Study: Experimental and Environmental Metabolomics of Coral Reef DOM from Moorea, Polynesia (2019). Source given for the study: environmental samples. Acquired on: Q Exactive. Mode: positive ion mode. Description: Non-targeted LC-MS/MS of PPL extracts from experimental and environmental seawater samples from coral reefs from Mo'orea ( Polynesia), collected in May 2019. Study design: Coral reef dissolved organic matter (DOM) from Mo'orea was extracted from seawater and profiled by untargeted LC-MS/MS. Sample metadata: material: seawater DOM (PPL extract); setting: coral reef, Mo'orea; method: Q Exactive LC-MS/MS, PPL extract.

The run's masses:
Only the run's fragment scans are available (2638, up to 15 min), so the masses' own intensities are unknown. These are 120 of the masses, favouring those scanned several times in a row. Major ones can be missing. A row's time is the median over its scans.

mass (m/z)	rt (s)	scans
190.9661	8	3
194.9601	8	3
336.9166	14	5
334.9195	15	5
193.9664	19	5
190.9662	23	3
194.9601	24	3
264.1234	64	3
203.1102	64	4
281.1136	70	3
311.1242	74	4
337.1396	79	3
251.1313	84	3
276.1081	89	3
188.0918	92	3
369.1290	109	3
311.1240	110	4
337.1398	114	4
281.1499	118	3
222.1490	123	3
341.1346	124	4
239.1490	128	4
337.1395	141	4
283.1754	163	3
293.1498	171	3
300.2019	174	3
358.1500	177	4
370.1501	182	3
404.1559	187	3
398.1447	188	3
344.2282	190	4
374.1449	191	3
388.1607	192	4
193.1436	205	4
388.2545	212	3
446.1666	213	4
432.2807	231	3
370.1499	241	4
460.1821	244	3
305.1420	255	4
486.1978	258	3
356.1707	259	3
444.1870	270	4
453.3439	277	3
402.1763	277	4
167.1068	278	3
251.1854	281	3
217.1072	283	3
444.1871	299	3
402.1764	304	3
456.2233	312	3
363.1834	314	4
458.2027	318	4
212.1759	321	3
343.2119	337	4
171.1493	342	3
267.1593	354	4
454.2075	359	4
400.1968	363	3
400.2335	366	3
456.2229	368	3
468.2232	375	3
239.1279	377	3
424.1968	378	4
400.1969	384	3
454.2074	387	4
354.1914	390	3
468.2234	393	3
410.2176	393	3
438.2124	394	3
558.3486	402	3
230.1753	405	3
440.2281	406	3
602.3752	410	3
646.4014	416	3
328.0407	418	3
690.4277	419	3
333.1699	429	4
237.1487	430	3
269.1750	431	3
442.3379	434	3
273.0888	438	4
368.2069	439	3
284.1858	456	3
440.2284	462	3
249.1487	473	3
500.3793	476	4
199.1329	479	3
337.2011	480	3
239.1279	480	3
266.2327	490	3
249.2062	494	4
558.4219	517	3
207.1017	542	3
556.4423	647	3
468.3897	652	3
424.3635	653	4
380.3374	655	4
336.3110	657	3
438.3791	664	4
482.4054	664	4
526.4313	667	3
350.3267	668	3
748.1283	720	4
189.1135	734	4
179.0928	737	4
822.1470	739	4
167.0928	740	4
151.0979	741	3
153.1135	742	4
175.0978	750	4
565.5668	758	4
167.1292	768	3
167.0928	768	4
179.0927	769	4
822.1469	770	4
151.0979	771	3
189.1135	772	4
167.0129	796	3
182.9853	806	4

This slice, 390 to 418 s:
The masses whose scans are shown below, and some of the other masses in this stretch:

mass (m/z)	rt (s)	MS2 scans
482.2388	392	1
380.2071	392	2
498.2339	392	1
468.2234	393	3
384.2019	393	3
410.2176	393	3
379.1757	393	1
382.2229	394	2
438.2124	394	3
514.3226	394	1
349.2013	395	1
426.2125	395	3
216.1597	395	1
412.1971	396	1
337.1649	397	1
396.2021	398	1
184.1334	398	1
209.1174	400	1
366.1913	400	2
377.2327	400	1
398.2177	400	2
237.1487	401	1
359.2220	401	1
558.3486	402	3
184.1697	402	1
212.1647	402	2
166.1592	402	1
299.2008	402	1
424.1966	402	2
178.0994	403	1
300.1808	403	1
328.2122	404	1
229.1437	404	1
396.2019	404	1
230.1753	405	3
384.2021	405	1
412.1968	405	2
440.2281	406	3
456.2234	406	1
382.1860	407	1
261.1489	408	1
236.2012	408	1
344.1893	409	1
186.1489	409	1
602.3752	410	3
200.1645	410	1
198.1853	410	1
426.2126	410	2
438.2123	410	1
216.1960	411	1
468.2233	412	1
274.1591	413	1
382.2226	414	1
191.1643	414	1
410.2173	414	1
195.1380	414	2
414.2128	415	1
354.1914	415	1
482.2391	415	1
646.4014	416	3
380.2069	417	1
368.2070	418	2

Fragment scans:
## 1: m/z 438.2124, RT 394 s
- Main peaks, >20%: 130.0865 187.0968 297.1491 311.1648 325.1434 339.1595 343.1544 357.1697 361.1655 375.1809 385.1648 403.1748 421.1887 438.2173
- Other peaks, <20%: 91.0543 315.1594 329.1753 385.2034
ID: Composition C22H32NO8+; not identified further.
Fragment ions: 438.2173 = C22H32NO8+ precursor; 403.1748 = C22H27O7+ (loss of H2O + NH3); 385.1648 = C22H25O6+ (loss of 2 H2O + NH3); 375.1809 = C21H27O6+ (loss of CH5NO2); 361.1655 = C20H25O6+ (loss of C2H7NO2); 357.1697 = C21H25O5+; 343.1544 = C20H23O5+; 339.1595 = C21H23O4+; 329.1753 = C20H25O4+; 325.1434 = C20H21O4+; 315.1594 = C19H23O4+; 311.1648 = C20H23O3+; 297.1491 = C19H21O3+; 187.0968 = C9H15O4+; 91.0543 = C7H7+

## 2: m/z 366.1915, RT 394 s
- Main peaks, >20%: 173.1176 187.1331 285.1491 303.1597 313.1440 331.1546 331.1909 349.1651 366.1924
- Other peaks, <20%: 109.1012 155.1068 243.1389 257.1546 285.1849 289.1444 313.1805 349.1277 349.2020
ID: Composition C19H28NO6+; not identified further.
Fragment ions: 366.1924 = C19H28NO6+ precursor; 349.1651 = C19H25O6+ (loss of NH3); 331.1546 = C19H23O5+ (loss of H2O + NH3); 313.1440 = C19H21O4+ (loss of 2 H2O + NH3); 303.1597 = C18H23O4+ (loss of CH5NO2); 289.1444 = C17H21O4+ (loss of C2H7NO2); 285.1491 = C18H21O3+; 257.1546 = C17H21O2+; 243.1389 = C16H19O2+; 187.1331 = C10H19O3+; 173.1176 = C9H17O3+; 155.1068 = C9H15O2+; 109.1012 = C8H13+

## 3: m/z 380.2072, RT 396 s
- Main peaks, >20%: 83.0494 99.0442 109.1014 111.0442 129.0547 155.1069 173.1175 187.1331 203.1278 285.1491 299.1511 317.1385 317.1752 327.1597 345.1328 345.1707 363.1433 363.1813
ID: Composition C20H30NO6+; not identified further.
Fragment ions: 363.1813 = C20H27O6+ (loss of NH3); 345.1707 = C20H25O5+ (loss of H2O + NH3); 327.1597 = C20H23O4+ (loss of 2 H2O + NH3); 317.1752 = C19H25O4+ (loss of CH5NO2); 317.1385 = C18H21O5+; 299.1511 = C18H21NO3+•; 285.1491 = C18H21O3+; 203.1278 = C10H19O4+; 187.1331 = C10H19O3+; 173.1175 = C9H17O3+; 155.1069 = C9H15O2+; 129.0547 = C6H9O3+; 111.0442 = C6H7O2+; 109.1014 = C8H13+; 99.0442 = C5H7O2+; 83.0494 = C5H7O+

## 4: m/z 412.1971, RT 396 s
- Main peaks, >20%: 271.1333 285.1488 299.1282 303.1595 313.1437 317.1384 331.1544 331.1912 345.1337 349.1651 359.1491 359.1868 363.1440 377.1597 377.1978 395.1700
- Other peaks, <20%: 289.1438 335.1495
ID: Likely formula C20H26O8 ([M+NH4]+, ion C20H30NO8+).
Fragment ions: 395.1700 = C20H27O8+ (loss of NH3); 377.1597 = C20H25O7+ (loss of H2O + NH3); 363.1440 = C19H23O7+; 359.1491 = C20H23O6+ (loss of 2 H2O + NH3); 349.1651 = C19H25O6+ (loss of CH5NO2); 345.1337 = C19H21O6+; 335.1495 = C18H23O6+ (loss of C2H7NO2); 331.1544 = C19H23O5+; 317.1384 = C18H21O5+; 313.1437 = C19H21O4+; 303.1595 = C18H23O4+; 299.1282 = C18H19O4+; 289.1438 = C17H21O4+; 285.1488 = C18H21O3+; 271.1333 = C17H19O3+

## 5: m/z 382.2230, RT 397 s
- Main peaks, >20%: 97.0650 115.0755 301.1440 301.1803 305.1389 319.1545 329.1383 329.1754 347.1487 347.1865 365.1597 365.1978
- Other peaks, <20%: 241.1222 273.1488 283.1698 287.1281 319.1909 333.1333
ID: Likely formula C20H28O6 ([M+NH4]+, ion C20H32NO6+).
Fragment ions: 347.1865 = C20H27O5+ (loss of H2O + NH3); 329.1754 = C20H25O4+ (loss of 2 H2O + NH3); 319.1909 = C19H27O4+ (loss of CH5NO2); 319.1545 = C18H23O5+; 305.1389 = C17H21O5+; 301.1803 = C19H25O3+; 301.1440 = C18H21O4+; 287.1281 = C17H19O4+; 283.1698 = C19H23O2+; 273.1488 = C17H21O3+; 115.0755 = C6H11O2+; 97.0650 = C6H9O+

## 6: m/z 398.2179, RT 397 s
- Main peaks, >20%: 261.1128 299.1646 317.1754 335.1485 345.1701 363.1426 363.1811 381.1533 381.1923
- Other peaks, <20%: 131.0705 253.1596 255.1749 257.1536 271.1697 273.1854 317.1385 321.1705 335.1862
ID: Likely formula C20H28O7 ([M+NH4]+, ion C20H32NO7+).
Fragment ions: 381.1923 = C20H29O7+ (loss of NH3); 363.1811 = C20H27O6+ (loss of H2O + NH3); 345.1701 = C20H25O5+ (loss of 2 H2O + NH3); 335.1862 = C19H27O5+ (loss of CH5NO2); 335.1485 = C18H23O6+; 321.1705 = C18H25O5+ (loss of C2H7NO2); 317.1754 = C19H25O4+; 317.1385 = C18H21O5+; 299.1646 = C19H23O3+; 273.1854 = C18H25O2+; 271.1697 = C18H23O2+; 257.1536 = C17H21O2+; 255.1749 = C18H23O+; 253.1596 = C18H21O+; 131.0705 = C6H11O3+

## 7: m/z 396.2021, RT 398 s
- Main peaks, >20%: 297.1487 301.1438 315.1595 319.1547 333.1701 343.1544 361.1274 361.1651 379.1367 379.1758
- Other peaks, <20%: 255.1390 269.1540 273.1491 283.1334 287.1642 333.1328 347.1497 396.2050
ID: Likely formula C20H26O7 ([M+NH4]+, ion C20H30NO7+).
Fragment ions: 396.2050 = C20H30NO7+ precursor; 379.1758 = C20H27O7+ (loss of NH3); 361.1651 = C20H25O6+ (loss of H2O + NH3); 347.1497 = C19H23O6+; 343.1544 = C20H23O5+ (loss of 2 H2O + NH3); 333.1701 = C19H25O5+ (loss of CH5NO2); 333.1328 = C18H21O6+; 319.1547 = C18H23O5+ (loss of C2H7NO2); 315.1595 = C19H23O4+; 301.1438 = C18H21O4+; 297.1487 = C19H21O3+; 287.1642 = C18H23O3+; 283.1334 = C18H19O3+; 273.1491 = C17H21O3+; 269.1540 = C18H21O2+; 255.1390 = C17H19O2+

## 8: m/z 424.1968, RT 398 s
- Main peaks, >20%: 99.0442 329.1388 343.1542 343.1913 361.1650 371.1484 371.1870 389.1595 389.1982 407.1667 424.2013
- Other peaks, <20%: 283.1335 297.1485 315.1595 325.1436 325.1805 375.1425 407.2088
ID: Likely formula C21H26O8 ([M+NH4]+, ion C21H30NO8+).
Fragment ions: 424.2013 = C21H30NO8+ precursor; 389.1595 = C21H25O7+ (loss of H2O + NH3); 371.1484 = C21H23O6+ (loss of 2 H2O + NH3); 361.1650 = C20H25O6+ (loss of CH5NO2); 343.1542 = C20H23O5+; 329.1388 = C19H21O5+; 325.1436 = C20H21O4+; 315.1595 = C19H23O4+; 297.1485 = C19H21O3+; 283.1335 = C18H19O3+; 99.0442 = C5H7O2+

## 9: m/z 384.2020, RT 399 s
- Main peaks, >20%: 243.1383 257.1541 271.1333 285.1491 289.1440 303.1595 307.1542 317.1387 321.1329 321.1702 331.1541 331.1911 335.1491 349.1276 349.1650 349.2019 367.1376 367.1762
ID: Likely formula C19H26O7 ([M+NH4]+, ion C19H30NO7+).
Fragment ions: 367.1762 = C19H27O7+ (loss of NH3); 349.1650 = C19H25O6+ (loss of H2O + NH3); 335.1491 = C18H23O6+; 331.1541 = C19H23O5+ (loss of 2 H2O + NH3); 321.1702 = C18H25O5+ (loss of CH5NO2); 321.1329 = C17H21O6+; 317.1387 = C18H21O5+; 307.1542 = C17H23O5+ (loss of C2H7NO2); 303.1595 = C18H23O4+; 289.1440 = C17H21O4+; 285.1491 = C18H21O3+; 271.1333 = C17H19O3+; 257.1541 = C17H21O2+; 243.1383 = C16H19O2+

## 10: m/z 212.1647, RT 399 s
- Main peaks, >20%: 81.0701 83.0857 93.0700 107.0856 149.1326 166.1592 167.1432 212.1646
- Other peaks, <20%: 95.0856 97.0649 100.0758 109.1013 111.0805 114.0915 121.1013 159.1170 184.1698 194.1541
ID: Composition C12H22NO2+; not identified further.
Fragment ions: 212.1646 = C12H22NO2+ precursor; 194.1541 = C12H20NO+ (loss of H2O); 184.1698 = C11H22NO+ (loss of CO); 167.1432 = C11H19O+ (loss of CH3NO); 166.1592 = C11H20N+ (loss of CH2O2); 159.1170 = C12H15+ (loss of 2 H2O + NH3); 149.1326 = C11H17+ (loss of CH5NO2); 121.1013 = C9H13+ (loss of C3H9NO2); 114.0915 = C6H12NO+ (loss of C6H10O); 111.0805 = C7H11O+; 109.1013 = C8H13+; 107.0856 = C8H11+; 100.0758 = C5H10NO+; 97.0649 = C6H9O+; 95.0856 = C7H11+; 93.0700 = C7H9+; 83.0857 = C6H11+; 81.0701 = C6H9+

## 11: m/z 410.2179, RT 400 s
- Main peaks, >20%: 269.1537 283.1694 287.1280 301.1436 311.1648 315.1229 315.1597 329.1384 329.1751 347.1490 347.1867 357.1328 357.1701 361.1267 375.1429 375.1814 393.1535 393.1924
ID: Likely formula C21H28O7 ([M+NH4]+, ion C21H32NO7+).
Fragment ions: 393.1924 = C21H29O7+ (loss of NH3); 375.1814 = C21H27O6+ (loss of H2O + NH3); 357.1701 = C21H25O5+ (loss of 2 H2O + NH3); 347.1867 = C20H27O5+ (loss of CH5NO2); 347.1490 = C19H23O6+; 329.1751 = C20H25O4+; 329.1384 = C19H21O5+; 315.1597 = C19H23O4+; 315.1229 = C18H19O5+; 311.1648 = C20H23O3+; 301.1436 = C18H21O4+; 283.1694 = C19H23O2+; 269.1537 = C18H21O2+

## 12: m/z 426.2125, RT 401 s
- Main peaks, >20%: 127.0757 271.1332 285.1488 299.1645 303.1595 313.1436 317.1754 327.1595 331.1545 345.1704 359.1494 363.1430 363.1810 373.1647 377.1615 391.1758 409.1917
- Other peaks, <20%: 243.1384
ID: Likely formula C21H28O8 ([M+NH4]+, ion C21H32NO8+).
Fragment ions: 391.1758 = C21H27O7+ (loss of H2O + NH3); 373.1647 = C21H25O6+ (loss of 2 H2O + NH3); 363.1810 = C20H27O6+ (loss of CH5NO2); 363.1430 = C19H23O7+; 359.1494 = C20H23O6+; 345.1704 = C20H25O5+; 331.1545 = C19H23O5+; 327.1595 = C20H23O4+; 317.1754 = C19H25O4+; 313.1436 = C19H21O4+; 303.1595 = C18H23O4+; 299.1645 = C19H23O3+; 285.1488 = C18H21O3+; 243.1384 = C16H19O2+; 127.0757 = C7H11O2+

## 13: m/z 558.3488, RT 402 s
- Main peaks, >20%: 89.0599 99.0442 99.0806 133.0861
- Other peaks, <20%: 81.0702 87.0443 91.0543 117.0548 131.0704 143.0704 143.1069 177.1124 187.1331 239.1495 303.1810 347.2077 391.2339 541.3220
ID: Likely formula C25H48O12 ([M+NH4]+, ion C25H52NO12+).
Fragment ions: 541.3220 = C25H49O12+ (loss of NH3); 303.1810 = C15H27O6+; 239.1495 = C10H23O6+; 187.1331 = C10H19O3+; 177.1124 = C8H17O4+; 143.1069 = C8H15O2+; 133.0861 = C6H13O3+; 117.0548 = C5H9O3+; 99.0806 = C6H11O+; 99.0442 = C5H7O2+; 89.0599 = C4H9O2+; 87.0443 = C4H7O2+; 81.0702 = C6H9+

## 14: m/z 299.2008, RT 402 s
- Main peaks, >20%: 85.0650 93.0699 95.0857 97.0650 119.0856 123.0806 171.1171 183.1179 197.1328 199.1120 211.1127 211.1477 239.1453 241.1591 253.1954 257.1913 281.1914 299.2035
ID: Neutral losses: H2O to 281.1914, C2H2O to 257.1913, CH2O2 to 253.1954. Ranked ion formulas (unconfirmed): C20H27O2+ 0.90. Under C20H27O2+: peaks explained: 253.1954 C19H25+, 241.1591 C17H21O+, 211.1477 C16H19+, 211.1127 C15H15O+, 199.1120 C14H15O+, 197.1328 C15H17+, 183.1179 C14H15+, 171.1171 C13H15+, 123.0806 C8H11O+, 119.0856 C9H11+, 97.0650 C6H9O+, 95.0857 C7H11+, 93.0699 C7H9+, 85.0650 C5H9O+. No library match.

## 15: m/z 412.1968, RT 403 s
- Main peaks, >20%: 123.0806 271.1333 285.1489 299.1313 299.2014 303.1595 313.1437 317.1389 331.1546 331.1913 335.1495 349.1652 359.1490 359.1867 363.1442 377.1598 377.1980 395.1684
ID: Likely formula C20H26O8 ([M+NH4]+, ion C20H30NO8+).
Fragment ions: 377.1598 = C20H25O7+ (loss of H2O + NH3); 363.1442 = C19H23O7+; 359.1490 = C20H23O6+ (loss of 2 H2O + NH3); 349.1652 = C19H25O6+ (loss of CH5NO2); 335.1495 = C18H23O6+ (loss of C2H7NO2); 331.1546 = C19H23O5+; 317.1389 = C18H21O5+; 313.1437 = C19H21O4+; 303.1595 = C18H23O4+; 285.1489 = C18H21O3+; 271.1333 = C17H19O3+; 123.0806 = C8H11O+

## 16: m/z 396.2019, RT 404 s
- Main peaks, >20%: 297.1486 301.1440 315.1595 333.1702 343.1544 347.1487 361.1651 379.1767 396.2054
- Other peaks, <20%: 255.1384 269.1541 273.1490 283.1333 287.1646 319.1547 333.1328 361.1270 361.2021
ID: Likely formula C20H26O7 ([M+NH4]+, ion C20H30NO7+).
Fragment ions: 396.2054 = C20H30NO7+ precursor; 361.1651 = C20H25O6+ (loss of H2O + NH3); 347.1487 = C19H23O6+; 343.1544 = C20H23O5+ (loss of 2 H2O + NH3); 333.1702 = C19H25O5+ (loss of CH5NO2); 333.1328 = C18H21O6+; 319.1547 = C18H23O5+ (loss of C2H7NO2); 315.1595 = C19H23O4+; 301.1440 = C18H21O4+; 297.1486 = C19H21O3+; 287.1646 = C18H23O3+; 283.1333 = C18H19O3+; 273.1490 = C17H21O3+; 269.1541 = C18H21O2+; 255.1384 = C17H19O2+

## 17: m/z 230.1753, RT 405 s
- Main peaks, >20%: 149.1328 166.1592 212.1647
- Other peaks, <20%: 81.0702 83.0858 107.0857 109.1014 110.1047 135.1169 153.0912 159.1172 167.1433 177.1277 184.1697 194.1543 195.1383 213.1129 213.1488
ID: Likely formula C12H23NO3 ([M+H]+, ion C12H24NO3+). Class: Fatty Acyls.
Candidates for C12H23NO3 [M+H]+, with the chance of each: 12-amino-12-oxododecanoic acid, NC(=O)CCCCCCCCCCC(=O)O (in silico): 21%; none of these: 79%
Fragment ions: 213.1488 = C12H21O3+ (loss of NH3); 212.1647 = C12H22NO2+ (loss of H2O); 195.1383 = C12H19O2+ (loss of H2O + NH3); 194.1543 = C12H20NO+ (loss of 2 H2O); 184.1697 = C11H22NO+ (loss of CH2O2); 177.1277 = C12H17O+ (loss of 2 H2O + NH3); 167.1433 = C11H19O+ (loss of CH5NO2); 166.1592 = C11H20N+ (loss of CH2O2 + H2O); 159.1172 = C12H15+; 153.0912 = C9H13O2+; 149.1328 = C11H17+; 135.1169 = C10H15+; 109.1014 = C8H13+; 107.0857 = C8H11+; 83.0858 = C6H11+; 81.0702 = C6H9+

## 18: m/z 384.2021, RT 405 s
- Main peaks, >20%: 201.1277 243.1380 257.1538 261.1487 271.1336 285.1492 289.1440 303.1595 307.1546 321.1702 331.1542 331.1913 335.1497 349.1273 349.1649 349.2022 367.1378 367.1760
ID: Likely formula C19H26O7 ([M+NH4]+, ion C19H30NO7+).
Fragment ions: 367.1760 = C19H27O7+ (loss of NH3); 349.1649 = C19H25O6+ (loss of H2O + NH3); 335.1497 = C18H23O6+; 331.1542 = C19H23O5+ (loss of 2 H2O + NH3); 321.1702 = C18H25O5+ (loss of CH5NO2); 307.1546 = C17H23O5+ (loss of C2H7NO2); 303.1595 = C18H23O4+; 289.1440 = C17H21O4+; 285.1492 = C18H21O3+; 271.1336 = C17H19O3+; 261.1487 = C16H21O3+; 257.1538 = C17H21O2+; 243.1380 = C16H19O2+; 201.1277 = C14H17O+

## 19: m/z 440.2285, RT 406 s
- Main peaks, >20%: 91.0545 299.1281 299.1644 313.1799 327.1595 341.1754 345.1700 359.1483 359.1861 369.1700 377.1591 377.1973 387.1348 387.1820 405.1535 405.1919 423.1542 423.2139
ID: Likely formula C22H30O8 ([M+NH4]+, ion C22H34NO8+).
Fragment ions: 405.1919 = C22H29O7+ (loss of H2O + NH3); 377.1973 = C21H29O6+ (loss of CH5NO2); 377.1591 = C20H25O7+; 369.1700 = C22H25O5+; 359.1861 = C21H27O5+; 359.1483 = C20H23O6+; 345.1700 = C20H25O5+; 341.1754 = C21H25O4+; 327.1595 = C20H23O4+; 313.1799 = C20H25O3+; 299.1644 = C19H23O3+; 91.0545 = C7H7+

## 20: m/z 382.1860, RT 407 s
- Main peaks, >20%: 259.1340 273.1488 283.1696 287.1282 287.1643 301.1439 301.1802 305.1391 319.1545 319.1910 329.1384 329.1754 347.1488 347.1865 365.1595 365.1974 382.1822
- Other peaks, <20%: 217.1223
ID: Likely formula C19H24O7 ([M+NH4]+, ion C19H28NO7+).
Fragment ions: 382.1822 = C19H28NO7+ precursor; 365.1595 = C19H25O7+ (loss of NH3); 347.1488 = C19H23O6+ (loss of H2O + NH3); 329.1384 = C19H21O5+ (loss of 2 H2O + NH3); 319.1545 = C18H23O5+ (loss of CH5NO2); 305.1391 = C17H21O5+ (loss of C2H7NO2); 301.1439 = C18H21O4+; 287.1643 = C18H23O3+ (loss of CH5NO4); 287.1282 = C17H19O4+; 273.1488 = C17H21O3+; 259.1340 = C16H19O3+; 217.1223 = C14H17O2+

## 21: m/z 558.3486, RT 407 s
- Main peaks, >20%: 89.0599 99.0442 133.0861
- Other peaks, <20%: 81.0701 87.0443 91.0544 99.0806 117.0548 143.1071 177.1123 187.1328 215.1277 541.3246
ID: Likely formula C25H48O12 ([M+NH4]+, ion C25H52NO12+).
Fragment ions: 215.1277 = C11H19O4+; 187.1328 = C10H19O3+; 177.1123 = C8H17O4+; 143.1071 = C8H15O2+; 133.0861 = C6H13O3+; 117.0548 = C5H9O3+; 99.0806 = C6H11O+; 99.0442 = C5H7O2+; 91.0544 = C7H7+; 89.0599 = C4H9O2+; 87.0443 = C4H7O2+; 81.0701 = C6H9+

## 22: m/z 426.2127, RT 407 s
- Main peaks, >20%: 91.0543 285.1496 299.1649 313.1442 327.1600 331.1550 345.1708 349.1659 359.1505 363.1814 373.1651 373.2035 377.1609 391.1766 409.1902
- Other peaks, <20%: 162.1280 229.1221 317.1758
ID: Likely formula C21H28O8 ([M+NH4]+, ion C21H32NO8+).
Fragment ions: 391.1766 = C21H27O7+ (loss of H2O + NH3); 377.1609 = C20H25O7+; 373.1651 = C21H25O6+ (loss of 2 H2O + NH3); 363.1814 = C20H27O6+ (loss of CH5NO2); 349.1659 = C19H25O6+ (loss of C2H7NO2); 345.1708 = C20H25O5+; 331.1550 = C19H23O5+; 327.1600 = C20H23O4+; 317.1758 = C19H25O4+; 313.1442 = C19H21O4+; 299.1649 = C19H23O3+; 285.1496 = C18H21O3+; 229.1221 = C15H17O2+; 162.1280 = C11H16N+; 91.0543 = C7H7+

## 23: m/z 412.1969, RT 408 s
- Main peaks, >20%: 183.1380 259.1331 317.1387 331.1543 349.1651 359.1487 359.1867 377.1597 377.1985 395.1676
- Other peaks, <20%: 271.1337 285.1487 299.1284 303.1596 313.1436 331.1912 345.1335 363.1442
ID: Likely formula C20H26O8 ([M+NH4]+, ion C20H30NO8+).
Fragment ions: 377.1597 = C20H25O7+ (loss of H2O + NH3); 363.1442 = C19H23O7+; 359.1487 = C20H23O6+ (loss of 2 H2O + NH3); 349.1651 = C19H25O6+ (loss of CH5NO2); 345.1335 = C19H21O6+; 331.1543 = C19H23O5+; 317.1387 = C18H21O5+; 313.1436 = C19H21O4+; 303.1596 = C18H23O4+; 299.1284 = C18H19O4+; 285.1487 = C18H21O3+; 271.1337 = C17H19O3+; 259.1331 = C16H19O3+; 183.1380 = C11H19O2+

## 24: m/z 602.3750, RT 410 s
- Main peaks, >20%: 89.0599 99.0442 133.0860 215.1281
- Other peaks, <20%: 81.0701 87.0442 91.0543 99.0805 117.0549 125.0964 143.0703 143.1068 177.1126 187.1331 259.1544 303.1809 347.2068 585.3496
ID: Likely formula C27H52O13 ([M+NH4]+, ion C27H56NO13+).
Fragment ions: 585.3496 = C27H53O13+ (loss of NH3); 303.1809 = C15H27O6+; 259.1544 = C13H23O5+; 215.1281 = C11H19O4+; 187.1331 = C10H19O3+; 177.1126 = C8H17O4+; 143.1068 = C8H15O2+; 143.0703 = C7H11O3+; 133.0860 = C6H13O3+; 125.0964 = C8H13O+; 117.0549 = C5H9O3+; 99.0805 = C6H11O+; 99.0442 = C5H7O2+; 91.0543 = C7H7+; 89.0599 = C4H9O2+; 87.0442 = C4H7O2+; 81.0701 = C6H9+

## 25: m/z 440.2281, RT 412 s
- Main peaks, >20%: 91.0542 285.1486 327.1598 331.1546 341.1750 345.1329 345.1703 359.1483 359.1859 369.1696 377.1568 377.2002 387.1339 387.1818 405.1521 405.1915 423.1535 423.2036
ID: Likely formula C22H30O8 ([M+NH4]+, ion C22H34NO8+).
Fragment ions: 405.1915 = C22H29O7+ (loss of H2O + NH3); 387.1818 = C22H27O6+ (loss of 2 H2O + NH3); 369.1696 = C22H25O5+; 359.1859 = C21H27O5+; 359.1483 = C20H23O6+; 345.1703 = C20H25O5+; 345.1329 = C19H21O6+; 341.1750 = C21H25O4+; 331.1546 = C19H23O5+; 327.1598 = C20H23O4+; 91.0542 = C7H7+

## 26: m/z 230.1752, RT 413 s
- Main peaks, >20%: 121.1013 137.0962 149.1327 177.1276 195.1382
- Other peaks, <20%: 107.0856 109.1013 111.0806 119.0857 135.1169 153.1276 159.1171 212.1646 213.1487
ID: Likely formula C12H20O3 ([M+NH4]+, ion C12H24NO3+).
Fragment ions: 213.1487 = C12H21O3+ (loss of NH3); 195.1382 = C12H19O2+ (loss of H2O + NH3); 177.1276 = C12H17O+ (loss of 2 H2O + NH3); 159.1171 = C12H15+; 149.1327 = C11H17+; 137.0962 = C9H13O+; 135.1169 = C10H15+; 121.1013 = C9H13+; 119.0857 = C9H11+; 111.0806 = C7H11O+; 109.1013 = C8H13+

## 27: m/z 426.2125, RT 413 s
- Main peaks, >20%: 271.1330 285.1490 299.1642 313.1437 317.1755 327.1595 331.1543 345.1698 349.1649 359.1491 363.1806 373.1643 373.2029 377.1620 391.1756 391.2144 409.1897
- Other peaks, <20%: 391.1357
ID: Likely formula C21H28O8 ([M+NH4]+, ion C21H32NO8+).
Fragment ions: 391.1756 = C21H27O7+ (loss of H2O + NH3); 373.1643 = C21H25O6+ (loss of 2 H2O + NH3); 363.1806 = C20H27O6+ (loss of CH5NO2); 359.1491 = C20H23O6+; 349.1649 = C19H25O6+ (loss of C2H7NO2); 345.1698 = C20H25O5+; 331.1543 = C19H23O5+; 327.1595 = C20H23O4+; 317.1755 = C19H25O4+; 313.1437 = C19H21O4+; 299.1642 = C19H23O3+; 285.1490 = C18H21O3+

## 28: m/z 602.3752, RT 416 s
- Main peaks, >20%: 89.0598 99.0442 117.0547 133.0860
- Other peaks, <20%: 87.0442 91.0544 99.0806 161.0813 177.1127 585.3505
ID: Likely formula C27H52O13 ([M+NH4]+, ion C27H56NO13+).
Fragment ions: 133.0860 = C6H13O3+; 117.0547 = C5H9O3+; 99.0806 = C6H11O+; 99.0442 = C5H7O2+; 89.0598 = C4H9O2+; 87.0442 = C4H7O2+

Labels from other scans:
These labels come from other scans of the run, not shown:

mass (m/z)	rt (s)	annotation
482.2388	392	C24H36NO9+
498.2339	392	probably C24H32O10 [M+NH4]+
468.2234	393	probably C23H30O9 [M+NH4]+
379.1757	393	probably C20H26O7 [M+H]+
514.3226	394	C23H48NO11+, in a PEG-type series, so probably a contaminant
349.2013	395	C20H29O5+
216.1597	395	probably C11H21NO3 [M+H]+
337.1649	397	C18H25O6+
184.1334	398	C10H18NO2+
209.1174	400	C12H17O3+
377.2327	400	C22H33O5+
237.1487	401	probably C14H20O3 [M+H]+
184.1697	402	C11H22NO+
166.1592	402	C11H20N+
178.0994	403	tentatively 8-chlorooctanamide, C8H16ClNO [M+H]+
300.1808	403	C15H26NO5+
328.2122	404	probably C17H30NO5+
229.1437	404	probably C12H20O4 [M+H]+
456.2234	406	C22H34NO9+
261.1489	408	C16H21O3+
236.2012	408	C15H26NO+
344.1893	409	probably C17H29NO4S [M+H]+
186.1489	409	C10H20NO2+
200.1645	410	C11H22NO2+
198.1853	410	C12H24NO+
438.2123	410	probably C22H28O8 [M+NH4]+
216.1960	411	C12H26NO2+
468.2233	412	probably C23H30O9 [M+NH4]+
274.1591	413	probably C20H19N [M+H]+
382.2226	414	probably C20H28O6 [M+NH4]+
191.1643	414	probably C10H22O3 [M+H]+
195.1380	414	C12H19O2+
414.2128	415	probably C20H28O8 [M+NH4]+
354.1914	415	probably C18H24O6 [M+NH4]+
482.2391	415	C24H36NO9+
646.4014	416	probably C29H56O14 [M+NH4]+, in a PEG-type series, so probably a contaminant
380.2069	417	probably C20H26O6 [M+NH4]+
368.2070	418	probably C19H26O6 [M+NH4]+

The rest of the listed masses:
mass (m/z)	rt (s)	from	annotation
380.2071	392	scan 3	C20H30NO6+
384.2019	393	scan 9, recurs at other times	probably C19H26O7 [M+NH4]+ (perhaps background, or a peak's tail)
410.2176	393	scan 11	probably C21H28O7 [M+NH4]+
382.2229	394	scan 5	probably C20H28O6 [M+NH4]+
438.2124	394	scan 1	C22H32NO8+
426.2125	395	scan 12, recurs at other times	probably C21H28O8 [M+NH4]+ (perhaps background, or a peak's tail)
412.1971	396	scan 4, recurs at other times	probably C20H26O8 [M+NH4]+ (perhaps background, or a peak's tail)
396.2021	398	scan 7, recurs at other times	probably C20H26O7 [M+NH4]+ (perhaps background, or a peak's tail)
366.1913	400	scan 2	C19H28NO6+
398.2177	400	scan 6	probably C20H28O7 [M+NH4]+
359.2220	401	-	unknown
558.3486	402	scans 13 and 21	probably C25H48O12 [M+NH4]+, in a PEG-type series, so probably a contaminant
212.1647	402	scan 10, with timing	probably [M+H-H2O]+ of the molecule that gives 230.1753 (C12H23NO3)
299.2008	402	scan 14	unknown
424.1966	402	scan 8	probably C21H26O8 [M+NH4]+
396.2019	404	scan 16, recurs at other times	probably C20H26O7 [M+NH4]+ (perhaps background, or a peak's tail)
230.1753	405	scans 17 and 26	probably C12H23NO3 [M+H]+
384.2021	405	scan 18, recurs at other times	probably C19H26O7 [M+NH4]+ (perhaps background, or a peak's tail)
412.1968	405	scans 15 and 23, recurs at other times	probably C20H26O8 [M+NH4]+ (perhaps background, or a peak's tail)
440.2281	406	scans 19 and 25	probably C22H30O8 [M+NH4]+
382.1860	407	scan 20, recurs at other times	probably C19H24O7 [M+NH4]+ (perhaps background, or a peak's tail)
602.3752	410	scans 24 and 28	probably C27H52O13 [M+NH4]+, in a PEG-type series, so probably a contaminant
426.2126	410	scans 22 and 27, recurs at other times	probably C21H28O8 [M+NH4]+ (perhaps background, or a peak's tail)
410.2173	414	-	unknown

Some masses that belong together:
- At 405 s, 2 masses probably come from one molecule, C12H23NO3: 230.1753 [M+H]+ and 212.1647 [M+H-H2O]+.